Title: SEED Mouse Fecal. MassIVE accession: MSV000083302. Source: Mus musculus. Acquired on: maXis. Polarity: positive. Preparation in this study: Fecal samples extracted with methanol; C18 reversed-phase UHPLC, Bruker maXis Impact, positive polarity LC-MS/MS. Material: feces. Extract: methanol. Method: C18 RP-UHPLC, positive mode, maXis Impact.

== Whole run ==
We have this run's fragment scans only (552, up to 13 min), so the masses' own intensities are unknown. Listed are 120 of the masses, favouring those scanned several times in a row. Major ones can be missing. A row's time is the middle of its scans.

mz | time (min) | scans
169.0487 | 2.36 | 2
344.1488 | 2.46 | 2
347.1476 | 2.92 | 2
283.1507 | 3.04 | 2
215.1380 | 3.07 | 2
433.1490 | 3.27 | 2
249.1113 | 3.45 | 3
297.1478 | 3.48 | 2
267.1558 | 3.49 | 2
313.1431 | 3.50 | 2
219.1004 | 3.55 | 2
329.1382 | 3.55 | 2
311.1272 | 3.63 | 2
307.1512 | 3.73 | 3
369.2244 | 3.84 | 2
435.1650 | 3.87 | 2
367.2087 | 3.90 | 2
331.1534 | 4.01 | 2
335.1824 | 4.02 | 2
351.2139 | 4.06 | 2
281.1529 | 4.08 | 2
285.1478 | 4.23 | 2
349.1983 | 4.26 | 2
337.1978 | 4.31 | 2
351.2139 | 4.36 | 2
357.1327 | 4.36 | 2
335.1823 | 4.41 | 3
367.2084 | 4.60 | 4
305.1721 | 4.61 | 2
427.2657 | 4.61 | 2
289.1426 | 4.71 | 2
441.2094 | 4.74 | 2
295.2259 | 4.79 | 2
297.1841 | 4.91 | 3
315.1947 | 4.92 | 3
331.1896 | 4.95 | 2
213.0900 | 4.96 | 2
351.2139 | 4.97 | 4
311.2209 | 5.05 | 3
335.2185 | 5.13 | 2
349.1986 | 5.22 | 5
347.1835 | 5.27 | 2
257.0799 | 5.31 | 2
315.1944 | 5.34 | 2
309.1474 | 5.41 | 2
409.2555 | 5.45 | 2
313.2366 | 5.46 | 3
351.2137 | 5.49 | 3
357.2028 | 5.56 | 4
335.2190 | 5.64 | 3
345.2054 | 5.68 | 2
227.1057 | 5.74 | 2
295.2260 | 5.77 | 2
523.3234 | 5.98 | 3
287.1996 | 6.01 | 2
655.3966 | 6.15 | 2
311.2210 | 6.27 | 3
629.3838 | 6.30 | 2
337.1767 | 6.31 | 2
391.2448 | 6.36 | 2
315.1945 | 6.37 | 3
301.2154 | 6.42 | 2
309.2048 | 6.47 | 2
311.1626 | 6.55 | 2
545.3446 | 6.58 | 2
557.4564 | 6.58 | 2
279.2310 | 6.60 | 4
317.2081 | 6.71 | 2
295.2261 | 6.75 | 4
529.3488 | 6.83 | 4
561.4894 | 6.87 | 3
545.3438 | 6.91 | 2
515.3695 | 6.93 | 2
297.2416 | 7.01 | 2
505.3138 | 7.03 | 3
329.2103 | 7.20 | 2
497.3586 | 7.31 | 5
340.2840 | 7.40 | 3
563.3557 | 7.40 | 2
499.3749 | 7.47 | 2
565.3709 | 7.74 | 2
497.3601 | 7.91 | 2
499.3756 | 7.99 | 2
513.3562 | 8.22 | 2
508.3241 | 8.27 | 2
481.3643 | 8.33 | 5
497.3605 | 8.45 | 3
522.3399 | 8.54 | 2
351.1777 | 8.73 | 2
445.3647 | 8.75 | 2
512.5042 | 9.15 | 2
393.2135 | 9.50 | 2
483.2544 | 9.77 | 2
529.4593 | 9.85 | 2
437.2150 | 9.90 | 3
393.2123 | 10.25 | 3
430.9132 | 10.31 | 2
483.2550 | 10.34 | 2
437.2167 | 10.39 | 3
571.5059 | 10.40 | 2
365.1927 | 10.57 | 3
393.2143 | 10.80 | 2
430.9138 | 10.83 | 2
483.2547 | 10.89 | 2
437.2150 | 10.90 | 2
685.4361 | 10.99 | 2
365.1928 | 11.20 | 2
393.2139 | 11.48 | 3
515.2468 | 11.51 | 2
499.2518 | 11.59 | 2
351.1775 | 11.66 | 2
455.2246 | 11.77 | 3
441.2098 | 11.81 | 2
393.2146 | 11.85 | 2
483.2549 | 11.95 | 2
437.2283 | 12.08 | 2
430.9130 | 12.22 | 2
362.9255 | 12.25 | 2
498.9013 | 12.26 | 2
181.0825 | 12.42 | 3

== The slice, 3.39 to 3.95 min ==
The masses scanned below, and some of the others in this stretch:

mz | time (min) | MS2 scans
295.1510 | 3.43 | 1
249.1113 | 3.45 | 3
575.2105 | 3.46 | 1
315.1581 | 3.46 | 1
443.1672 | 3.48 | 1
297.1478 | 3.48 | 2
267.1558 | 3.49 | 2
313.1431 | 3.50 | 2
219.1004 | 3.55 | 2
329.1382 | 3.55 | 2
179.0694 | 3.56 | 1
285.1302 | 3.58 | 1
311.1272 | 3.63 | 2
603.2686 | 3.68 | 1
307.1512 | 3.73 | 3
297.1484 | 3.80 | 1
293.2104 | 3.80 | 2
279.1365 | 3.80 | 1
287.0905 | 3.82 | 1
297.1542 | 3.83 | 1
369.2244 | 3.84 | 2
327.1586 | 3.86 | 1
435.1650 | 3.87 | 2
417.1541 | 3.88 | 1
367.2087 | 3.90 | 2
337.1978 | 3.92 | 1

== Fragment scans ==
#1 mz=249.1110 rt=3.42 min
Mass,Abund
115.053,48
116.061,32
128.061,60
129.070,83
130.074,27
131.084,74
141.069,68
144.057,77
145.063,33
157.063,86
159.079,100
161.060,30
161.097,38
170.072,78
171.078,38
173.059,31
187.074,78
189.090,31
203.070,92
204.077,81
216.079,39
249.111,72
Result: Ion formula C14H17O4+; adduct and structure open.
Peak formulas, by exact mass: 115.053 = C9H7+ (C5H10O4 lost); 116.061 = C9H8+•; 128.061 = C10H8+•; 129.070 = C10H9+ (C4H8O4 lost); 131.084 = C10H11+ (C4H6O4 lost); 141.069 = C11H9+ (C3H8O4 lost); 144.057 = C10H8O+•; 145.063 = C10H9O+ (C4H8O3 lost); 157.063 = C11H9O+ (C3H8O3 lost); 159.079 = C11H11O+ (C3H6O3 lost); 161.060 = C10H9O2+ (C4H8O2 lost); 170.072 = C12H10O+•; 173.059 = C11H9O2+ (C3H8O2 lost); 187.074 = C12H11O2+ (C2H6O2 lost); 189.090 = C12H13O2+ (C2H4O2 lost); 203.070 = C12H11O3+ (C2H6O lost); 204.077 = C12H12O3+•; 249.111 = C14H17O4+ (precursor)

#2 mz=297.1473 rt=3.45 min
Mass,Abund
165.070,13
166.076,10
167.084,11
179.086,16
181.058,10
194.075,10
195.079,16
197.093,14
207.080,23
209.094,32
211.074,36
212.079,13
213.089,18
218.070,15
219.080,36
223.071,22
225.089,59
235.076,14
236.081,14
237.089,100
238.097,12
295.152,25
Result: Ion C19H21O3+, likely [M+H]+ of C19H20O3; structure open.
Peak formulas, by exact mass: 167.084 = C13H11+ (C6H10O3 lost); 195.079 = C14H11O+ (C5H10O2 lost); 207.080 = C15H11O+ (C4H10O2 lost); 209.094 = C15H13O+ (C4H8O2 lost); 211.074 = C14H11O2+ (C5H10O lost); 213.089 = C14H13O2+ (C5H8O lost); 225.089 = C15H13O2+ (C4H8O lost); 236.081 = C16H12O2+•; 237.089 = C16H13O2+ (C3H8O lost); 238.097 = C16H14O2+•

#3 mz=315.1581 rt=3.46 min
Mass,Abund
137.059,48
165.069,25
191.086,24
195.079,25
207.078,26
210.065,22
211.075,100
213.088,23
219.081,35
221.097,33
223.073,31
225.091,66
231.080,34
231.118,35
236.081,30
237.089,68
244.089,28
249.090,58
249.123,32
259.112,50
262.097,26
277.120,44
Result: Ion formula C19H23O4+; adduct and structure open.
Peak formulas, by exact mass: 137.059 = C8H9O2+ (C11H14O2 lost); 165.069 = C13H9+ (C6H14O4 lost); 195.079 = C14H11O+ (C5H12O3 lost); 211.075 = C14H11O2+ (C5H12O2 lost); 225.091 = C15H13O2+ (C4H10O2 lost); 231.080 = C17H11O+; 237.089 = C16H13O2+; 249.090 = C17H13O2+

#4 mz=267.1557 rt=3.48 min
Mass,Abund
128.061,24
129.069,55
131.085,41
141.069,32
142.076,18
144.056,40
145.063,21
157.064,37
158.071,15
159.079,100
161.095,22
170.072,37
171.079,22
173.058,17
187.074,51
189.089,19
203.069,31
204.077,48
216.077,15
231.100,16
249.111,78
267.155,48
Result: Ion formula C13H24NaO4+; adduct and structure open. This ion alone may not settle the call.

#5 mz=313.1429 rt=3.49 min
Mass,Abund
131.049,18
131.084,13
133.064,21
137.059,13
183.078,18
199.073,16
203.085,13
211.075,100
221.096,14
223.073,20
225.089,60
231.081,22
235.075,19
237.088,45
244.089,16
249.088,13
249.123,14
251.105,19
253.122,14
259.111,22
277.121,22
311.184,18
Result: Ion C19H21O4+, likely [M+H]+ of C19H20O4; structure open.

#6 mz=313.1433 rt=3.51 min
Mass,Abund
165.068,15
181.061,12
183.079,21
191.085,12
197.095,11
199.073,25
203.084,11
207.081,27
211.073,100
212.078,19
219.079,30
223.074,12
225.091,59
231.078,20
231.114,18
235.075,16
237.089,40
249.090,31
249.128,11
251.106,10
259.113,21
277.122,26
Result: Ion C19H21O4+, likely [M+H]+ of C19H20O4; structure open.
Peak formulas, by exact mass: 183.079 = C13H11O+ (C6H10O3 lost); 191.085 = C15H11+ (C4H10O4 lost); 197.095 = C14H13O+ (C5H8O3 lost); 199.073 = C13H11O2+ (C6H10O2 lost); 203.084 = C16H11+; 211.073 = C14H11O2+ (C5H10O2 lost); 219.079 = C16H11O+; 223.074 = C15H11O2+ (C4H10O2 lost); 225.091 = C15H13O2+ (C4H8O2 lost); 231.078 = C17H11O+; 235.075 = C16H11O2+; 237.089 = C16H13O2+ (C3H8O2 lost); 249.090 = C17H13O2+; 251.106 = C17H15O2+ (C2H6O2 lost)
Structure candidates for C19H20O4 [M+H]+, most likely first: O=C1CCc2ccc(O)c(c2)-c2cc(ccc2O)CCC(O)C1: 0.06; O=C1CCCCc2ccc(O)c(c2)-c2cc(ccc2O)CC1O: 0.05; none of these: 0.89

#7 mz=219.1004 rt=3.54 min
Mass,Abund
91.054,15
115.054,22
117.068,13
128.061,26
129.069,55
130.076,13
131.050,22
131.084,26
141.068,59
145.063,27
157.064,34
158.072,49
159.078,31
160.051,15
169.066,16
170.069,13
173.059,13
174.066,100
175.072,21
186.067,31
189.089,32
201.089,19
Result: Ion formula C13H15O3+; adduct and structure open.
Peak formulas, by exact mass: 91.054 = C7H7+ (C6H8O3 lost); 115.054 = C9H7+ (C4H8O3 lost); 117.068 = C9H9+ (C4H6O3 lost); 128.061 = C10H8+•; 129.069 = C10H9+ (C3H6O3 lost); 130.076 = C10H10+•; 157.064 = C11H9O+ (C2H6O2 lost); 158.072 = C11H10O+•; 160.051 = C10H8O2+•; 173.059 = C11H9O2+ (C2H6O lost); 174.066 = C11H10O2+•; 186.067 = C12H10O2+•; 189.089 = C12H13O2+ (CH2O lost); 201.089 = C13H13O2+ (H2O lost)

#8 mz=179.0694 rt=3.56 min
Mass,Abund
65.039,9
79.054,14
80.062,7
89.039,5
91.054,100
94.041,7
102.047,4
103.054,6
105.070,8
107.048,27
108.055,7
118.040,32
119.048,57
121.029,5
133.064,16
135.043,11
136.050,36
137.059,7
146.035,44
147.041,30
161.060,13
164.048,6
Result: Ion C10H11O3+, likely [M+H]+ of C10H10O3; structure open.
Peak formulas, by exact mass: 65.039 = C5H5+ (C5H6O3 lost); 79.054 = C6H7+ (C4H4O3 lost); 89.039 = C7H5+ (C3H6O3 lost); 91.054 = C7H7+ (C3H4O3 lost); 103.054 = C8H7+ (C2H4O3 lost); 105.070 = C8H9+ (C2H2O3 lost); 107.048 = C7H7O+ (C3H4O2 lost); 118.040 = C8H6O+•; 119.048 = C8H7O+ (C2H4O2 lost); 133.064 = C9H9O+ (CH2O2 lost); 135.043 = C8H7O2+ (C2H4O lost); 137.059 = C8H9O2+ (C2H2O lost); 146.035 = C9H6O2+•; 161.060 = C10H9O2+ (H2O lost)
Structure candidates for C10H10O3 [M+H]+, most likely first: Coniferyl aldehyde, COc1cc(C=CC=O)ccc1O: 0.15; 3-(3-hydroxy-4-methoxyphenyl)prop-2-enal, COc1ccc(C=CC=O)cc1O: 0.14; 3-(2-hydroxy-3-methoxyphenyl)prop-2-enal, COc1cccc(C=CC=O)c1O: 0.05; 3-(3-hydroxy-2-methoxyphenyl)prop-2-enal, COc1c(O)cccc1C=CC=O: 0.04; none of these: 0.62

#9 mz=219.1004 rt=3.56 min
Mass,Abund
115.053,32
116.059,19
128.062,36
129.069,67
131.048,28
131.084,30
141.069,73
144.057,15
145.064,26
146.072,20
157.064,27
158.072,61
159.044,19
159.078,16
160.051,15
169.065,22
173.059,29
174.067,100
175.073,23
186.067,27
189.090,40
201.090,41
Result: Ion formula C13H15O3+; adduct and structure open.
Peak formulas, by exact mass: 115.053 = C9H7+ (C4H8O3 lost); 128.062 = C10H8+•; 129.069 = C10H9+ (C3H6O3 lost); 131.048 = C9H7O+ (C4H8O2 lost); 131.084 = C10H11+ (C3H4O3 lost); 141.069 = C11H9+ (C2H6O3 lost); 144.057 = C10H8O+•; 145.064 = C10H9O+ (C3H6O2 lost); 146.072 = C10H10O+•; 157.064 = C11H9O+ (C2H6O2 lost); 158.072 = C11H10O+•; 159.044 = C10H7O2+ (C3H8O lost); 160.051 = C10H8O2+•; 173.059 = C11H9O2+ (C2H6O lost); 174.067 = C11H10O2+•; 186.067 = C12H10O2+•; 189.090 = C12H13O2+ (CH2O lost); 201.090 = C13H13O2+ (H2O lost)

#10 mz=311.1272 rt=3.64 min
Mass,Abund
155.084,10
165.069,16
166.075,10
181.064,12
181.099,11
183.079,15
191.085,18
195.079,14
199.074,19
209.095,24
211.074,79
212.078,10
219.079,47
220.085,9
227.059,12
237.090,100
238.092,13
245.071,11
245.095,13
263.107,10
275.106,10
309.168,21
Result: Ion C19H19O4+, likely [M+H]+ of C19H18O4; structure open.
Peak formulas, by exact mass: 155.084 = C12H11+ (C7H8O4 lost); 165.069 = C13H9+ (C6H10O4 lost); 181.064 = C13H9O+ (C6H10O3 lost); 181.099 = C14H13+ (C5H6O4 lost); 183.079 = C13H11O+ (C6H8O3 lost); 191.085 = C15H11+ (C4H8O4 lost); 195.079 = C14H11O+ (C5H8O3 lost); 199.074 = C13H11O2+ (C6H8O2 lost); 209.095 = C15H13O+ (C4H6O3 lost); 211.074 = C14H11O2+ (C5H8O2 lost); 219.079 = C16H11O+ (C3H8O3 lost); 237.090 = C16H13O2+ (C3H6O2 lost); 245.095 = C18H13O+
Structure candidates for C19H18O4 [M+H]+, most likely first: O=C1CCc2ccc(O)c(c2)-c2cc(ccc2O)CCC2OC12: 0.13; O=C1Cc2ccc(O)c(c2)-c2cc(ccc2O)CCCC2OC12: 0.11; O=C1C=CCCc2ccc(O)c(c2)-c2cc(ccc2O)CC1O: 0.05; c1cc2c(cc1OCC1CO1)Cc1cc(OCC3CO3)ccc1-2: 0.04; none of these: 0.67

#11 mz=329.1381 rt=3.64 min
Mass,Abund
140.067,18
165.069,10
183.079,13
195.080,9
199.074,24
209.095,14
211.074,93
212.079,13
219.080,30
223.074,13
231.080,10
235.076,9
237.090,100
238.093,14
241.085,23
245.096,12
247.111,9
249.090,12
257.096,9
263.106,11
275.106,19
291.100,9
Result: Ion C19H21O5+, likely [M+H]+ of C19H20O5; structure open.
Peak formulas, by exact mass: 165.069 = C13H9+ (C6H12O5 lost); 183.079 = C13H11O+ (C6H10O4 lost); 199.074 = C13H11O2+ (C6H10O3 lost); 209.095 = C15H13O+ (C4H8O4 lost); 211.074 = C14H11O2+ (C5H10O3 lost); 219.080 = C16H11O+; 223.074 = C15H11O2+ (C4H10O3 lost); 231.080 = C17H11O+; 237.090 = C16H13O2+ (C3H8O3 lost); 241.085 = C15H13O3+ (C4H8O2 lost); 247.111 = C18H15O+; 249.090 = C17H13O2+; 263.106 = C18H15O2+; 275.106 = C19H15O2+ (3 H2O lost)
Structure candidates for C19H20O5 [M+H]+, most likely first: O=C1CCc2ccc(O)c(c2)-c2cc(ccc2O)CC(O)C(O)C1: 0.12; Casuarinondiol, O=C1CCC(O)Cc2ccc(O)c(c2)-c2cc(ccc2O)CC1O: 0.08; O=C1CCc2ccc(O)c(c2)-c2cc(ccc2O)CC(O)CC1O: 0.06; none of these: 0.74

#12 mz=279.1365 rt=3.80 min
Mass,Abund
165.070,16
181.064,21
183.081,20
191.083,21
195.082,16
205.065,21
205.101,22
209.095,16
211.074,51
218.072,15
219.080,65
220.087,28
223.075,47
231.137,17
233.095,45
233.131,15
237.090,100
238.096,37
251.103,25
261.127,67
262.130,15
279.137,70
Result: Ion C19H19O2+, likely [M+H]+ of C19H18O2; structure open.
Peak formulas, by exact mass: 165.070 = C13H9+ (C6H10O2 lost); 181.064 = C13H9O+ (C6H10O lost); 205.101 = C16H13+ (C3H6O2 lost); 209.095 = C15H13O+ (C4H6O lost); 211.074 = C14H11O2+ (C5H8 lost); 218.072 = C16H10O+•; 219.080 = C16H11O+ (C3H8O lost); 220.087 = C16H12O+•; 233.095 = C17H13O+ (C2H6O lost); 233.131 = C18H17+ (CH2O2 lost); 237.090 = C16H13O2+ (C3H6 lost); 279.137 = C19H19O2+ (precursor)

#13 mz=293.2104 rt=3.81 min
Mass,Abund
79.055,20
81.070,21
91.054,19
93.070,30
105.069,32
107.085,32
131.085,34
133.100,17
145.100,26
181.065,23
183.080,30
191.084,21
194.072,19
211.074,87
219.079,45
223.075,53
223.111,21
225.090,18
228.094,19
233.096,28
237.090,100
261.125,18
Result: By mass alone: 131.085 C10H11+, 107.085 C8H11+, 105.069 C8H9+, 91.054 C7H7+, 81.070 C6H9+.

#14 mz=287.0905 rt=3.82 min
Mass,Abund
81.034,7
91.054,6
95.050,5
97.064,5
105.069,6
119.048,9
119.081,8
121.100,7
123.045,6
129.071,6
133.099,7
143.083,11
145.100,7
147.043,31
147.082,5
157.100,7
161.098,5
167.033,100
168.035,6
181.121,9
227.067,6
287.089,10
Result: Ion C16H15O5+, likely [M+H]+ of C16H14O5; structure open. Likely class: Flavonoids.
Peak formulas, by exact mass: 81.034 = C5H5O+; 91.054 = C7H7+ (C9H8O5 lost); 97.064 = C6H9O+ (C10H6O4 lost); 105.069 = C8H9+ (C8H6O5 lost); 119.048 = C8H7O+ (C8H8O4 lost); 147.043 = C9H7O2+ (C7H8O3 lost); 157.100 = C12H13+ (C4H2O5 lost); 167.033 = C8H7O4+ (C8H8O lost); 287.089 = C16H15O5+ (precursor)
Structure candidates for C16H14O5 [M+H]+, most likely first: Sakuranetin, COc1cc(O)c2c(c1)OC(c1ccc(O)cc1)CC2=O: 0.28; Poriol, Cc1c(O)cc2c(c1O)C(=O)CC(c1ccc(O)cc1)O2: 0.11; none of these: 0.61

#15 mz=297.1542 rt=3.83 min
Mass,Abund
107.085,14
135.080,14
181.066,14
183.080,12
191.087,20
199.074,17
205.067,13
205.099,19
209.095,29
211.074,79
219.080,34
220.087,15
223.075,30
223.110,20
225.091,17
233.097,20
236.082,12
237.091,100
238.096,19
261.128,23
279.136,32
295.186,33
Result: No annotation.

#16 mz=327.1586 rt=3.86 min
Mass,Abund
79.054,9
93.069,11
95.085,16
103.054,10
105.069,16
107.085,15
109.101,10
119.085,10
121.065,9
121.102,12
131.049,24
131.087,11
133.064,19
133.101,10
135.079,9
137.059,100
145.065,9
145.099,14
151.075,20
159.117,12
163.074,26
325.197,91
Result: Ion formula C20H23O4+; adduct and structure open.
Peak formulas, by exact mass: 79.054 = C6H7+; 93.069 = C7H9+; 95.085 = C7H11+; 103.054 = C8H7+; 105.069 = C8H9+; 107.085 = C8H11+; 109.101 = C8H13+; 119.085 = C9H11+; 121.065 = C8H9O+; 131.049 = C9H7O+ (C11H16O3 lost); 133.064 = C9H9O+ (C11H14O3 lost); 135.079 = C9H11O+ (C11H12O3 lost); 137.059 = C8H9O2+ (C12H14O2 lost); 145.065 = C10H9O+ (C10H14O3 lost); 151.075 = C9H11O2+ (C11H12O2 lost); 159.117 = C12H15+ (C8H8O4 lost); 163.074 = C10H11O2+ (C10H12O2 lost)
Structure candidates for C20H26O6 [M+H-2H2O]+, most likely first: Secoisolariciresinol, COc1cc(CC(CO)C(CO)Cc2ccc(O)c(OC)c2)ccc1O: 0.28; none of these: 0.72

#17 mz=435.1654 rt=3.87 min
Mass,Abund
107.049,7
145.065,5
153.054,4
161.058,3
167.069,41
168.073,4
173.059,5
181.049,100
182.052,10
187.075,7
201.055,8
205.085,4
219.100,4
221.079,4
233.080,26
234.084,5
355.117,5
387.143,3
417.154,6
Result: Ion C22H27O9+, likely [M+H]+ of C22H26O9; structure open. Likely class: Furanoid lignans.
Peak formulas, by exact mass: 107.049 = C7H7O+; 167.069 = C9H11O3+; 173.059 = C11H9O2+; 181.049 = C9H9O4+; 187.075 = C12H11O2+; 205.085 = C12H13O3+; 221.079 = C12H13O4+; 233.080 = C13H13O4+; 355.117 = C20H19O6+
Structure candidates for C22H26O9 [M+H]+, most likely first: Ciwujiatone, COc1cc(C(=O)C2COC(c3cc(OC)c(O)c(OC)c3)C2CO)cc(OC)c1O: 0.45; COc1cc(C2OCC3C2COC3(O)c2cc(OC)c(O)c(OC)c2)cc(OC)c1O (in silico): 0.03; none of these: 0.52

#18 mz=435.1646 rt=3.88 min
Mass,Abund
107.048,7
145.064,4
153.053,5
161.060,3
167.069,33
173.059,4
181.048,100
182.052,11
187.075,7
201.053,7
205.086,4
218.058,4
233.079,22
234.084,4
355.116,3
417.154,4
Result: Ion C22H27O9+, likely [M+H]+ of C22H26O9; structure open. Likely class: Furanoid lignans.
Peak formulas, by exact mass: 107.048 = C7H7O+; 145.064 = C10H9O+; 153.053 = C8H9O3+; 167.069 = C9H11O3+; 181.048 = C9H9O4+; 187.075 = C12H11O2+; 201.053 = C12H9O3+; 233.079 = C13H13O4+
Structure candidates for C22H26O9 [M+H]+, most likely first: Ciwujiatone, COc1cc(C(=O)C2COC(c3cc(OC)c(O)c(OC)c3)C2CO)cc(OC)c1O: 0.45; COc1cc(C2OCC3C2COC3(O)c2cc(OC)c(O)c(OC)c2)cc(OC)c1O (in silico): 0.03; none of these: 0.52

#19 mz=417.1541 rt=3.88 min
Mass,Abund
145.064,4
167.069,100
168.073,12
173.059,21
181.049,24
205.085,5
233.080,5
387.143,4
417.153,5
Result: Comes out with scan 17, and the two masses fit one molecule, C22H26O9, as [M+H]+ there and [M+H-H2O]+ here. That would make the ion C22H25O8+.
Peak formulas, by exact mass: 145.064 = C10H9O+; 167.069 = C9H11O3+; 173.059 = C11H9O2+; 181.049 = C9H9O4+; 205.085 = C12H13O3+; 233.080 = C13H13O4+ (C9H12O4 lost); 417.153 = C22H25O8+ (precursor)
Structure candidates for C22H26O9 [M+H-H2O]+, most likely first: Ciwujiatone, COc1cc(C(=O)C2COC(c3cc(OC)c(O)c(OC)c3)C2CO)cc(OC)c1O: 0.34; none of these: 0.66

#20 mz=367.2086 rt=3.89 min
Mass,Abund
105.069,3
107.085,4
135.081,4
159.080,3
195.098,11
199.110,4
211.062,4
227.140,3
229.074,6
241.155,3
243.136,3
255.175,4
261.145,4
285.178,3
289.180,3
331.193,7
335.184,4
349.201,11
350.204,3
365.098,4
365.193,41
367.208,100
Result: By mass alone: 105.069 C8H9+.

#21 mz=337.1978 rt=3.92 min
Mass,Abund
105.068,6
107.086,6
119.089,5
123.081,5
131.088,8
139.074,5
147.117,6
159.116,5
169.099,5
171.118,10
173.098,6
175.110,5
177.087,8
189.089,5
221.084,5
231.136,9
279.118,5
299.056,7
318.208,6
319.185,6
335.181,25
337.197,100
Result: By mass alone: 159.116 C12H15+.

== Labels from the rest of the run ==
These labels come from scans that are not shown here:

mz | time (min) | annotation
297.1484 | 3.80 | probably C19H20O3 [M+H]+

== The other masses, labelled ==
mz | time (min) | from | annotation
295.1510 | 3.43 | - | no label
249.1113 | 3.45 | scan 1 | C14H17O4+
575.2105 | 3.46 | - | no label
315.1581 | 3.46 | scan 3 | C19H23O4+
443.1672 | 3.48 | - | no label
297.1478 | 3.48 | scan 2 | probably C19H20O3 [M+H]+
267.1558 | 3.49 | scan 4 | probably C13H24NaO4+
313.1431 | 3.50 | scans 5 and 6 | probably C19H20O4 [M+H]+
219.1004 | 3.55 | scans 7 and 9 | C13H15O3+
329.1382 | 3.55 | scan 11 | probably C19H20O5 [M+H]+
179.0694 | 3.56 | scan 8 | probably C10H10O3 [M+H]+
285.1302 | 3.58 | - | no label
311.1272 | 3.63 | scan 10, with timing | probably [M+H-H2O]+ of the molecule that gives 329.1382 (C19H20O5)
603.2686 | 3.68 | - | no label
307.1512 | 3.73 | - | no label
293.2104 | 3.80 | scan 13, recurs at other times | no label (perhaps background, or a peak's tail)
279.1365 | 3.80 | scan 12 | probably C19H18O2 [M+H]+
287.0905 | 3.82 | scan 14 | probably C16H14O5 [M+H]+
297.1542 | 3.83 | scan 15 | no label
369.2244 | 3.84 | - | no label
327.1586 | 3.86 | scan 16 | C20H23O4+
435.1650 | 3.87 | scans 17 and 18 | probably C22H26O9 [M+H]+
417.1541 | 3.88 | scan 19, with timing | probably [M+H-H2O]+ of the molecule that gives 435.1650 (C22H26O9)
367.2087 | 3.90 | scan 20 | no label
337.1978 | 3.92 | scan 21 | no label

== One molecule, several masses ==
- At 3.55 min, 2 masses probably come from one molecule, C19H20O5: 329.1382 [M+H]+ and 311.1272 [M+H-H2O]+.
- At 3.87 min, 2 masses probably come from one molecule, C22H26O9: 435.1650 [M+H]+ and 417.1541 [M+H-H2O]+.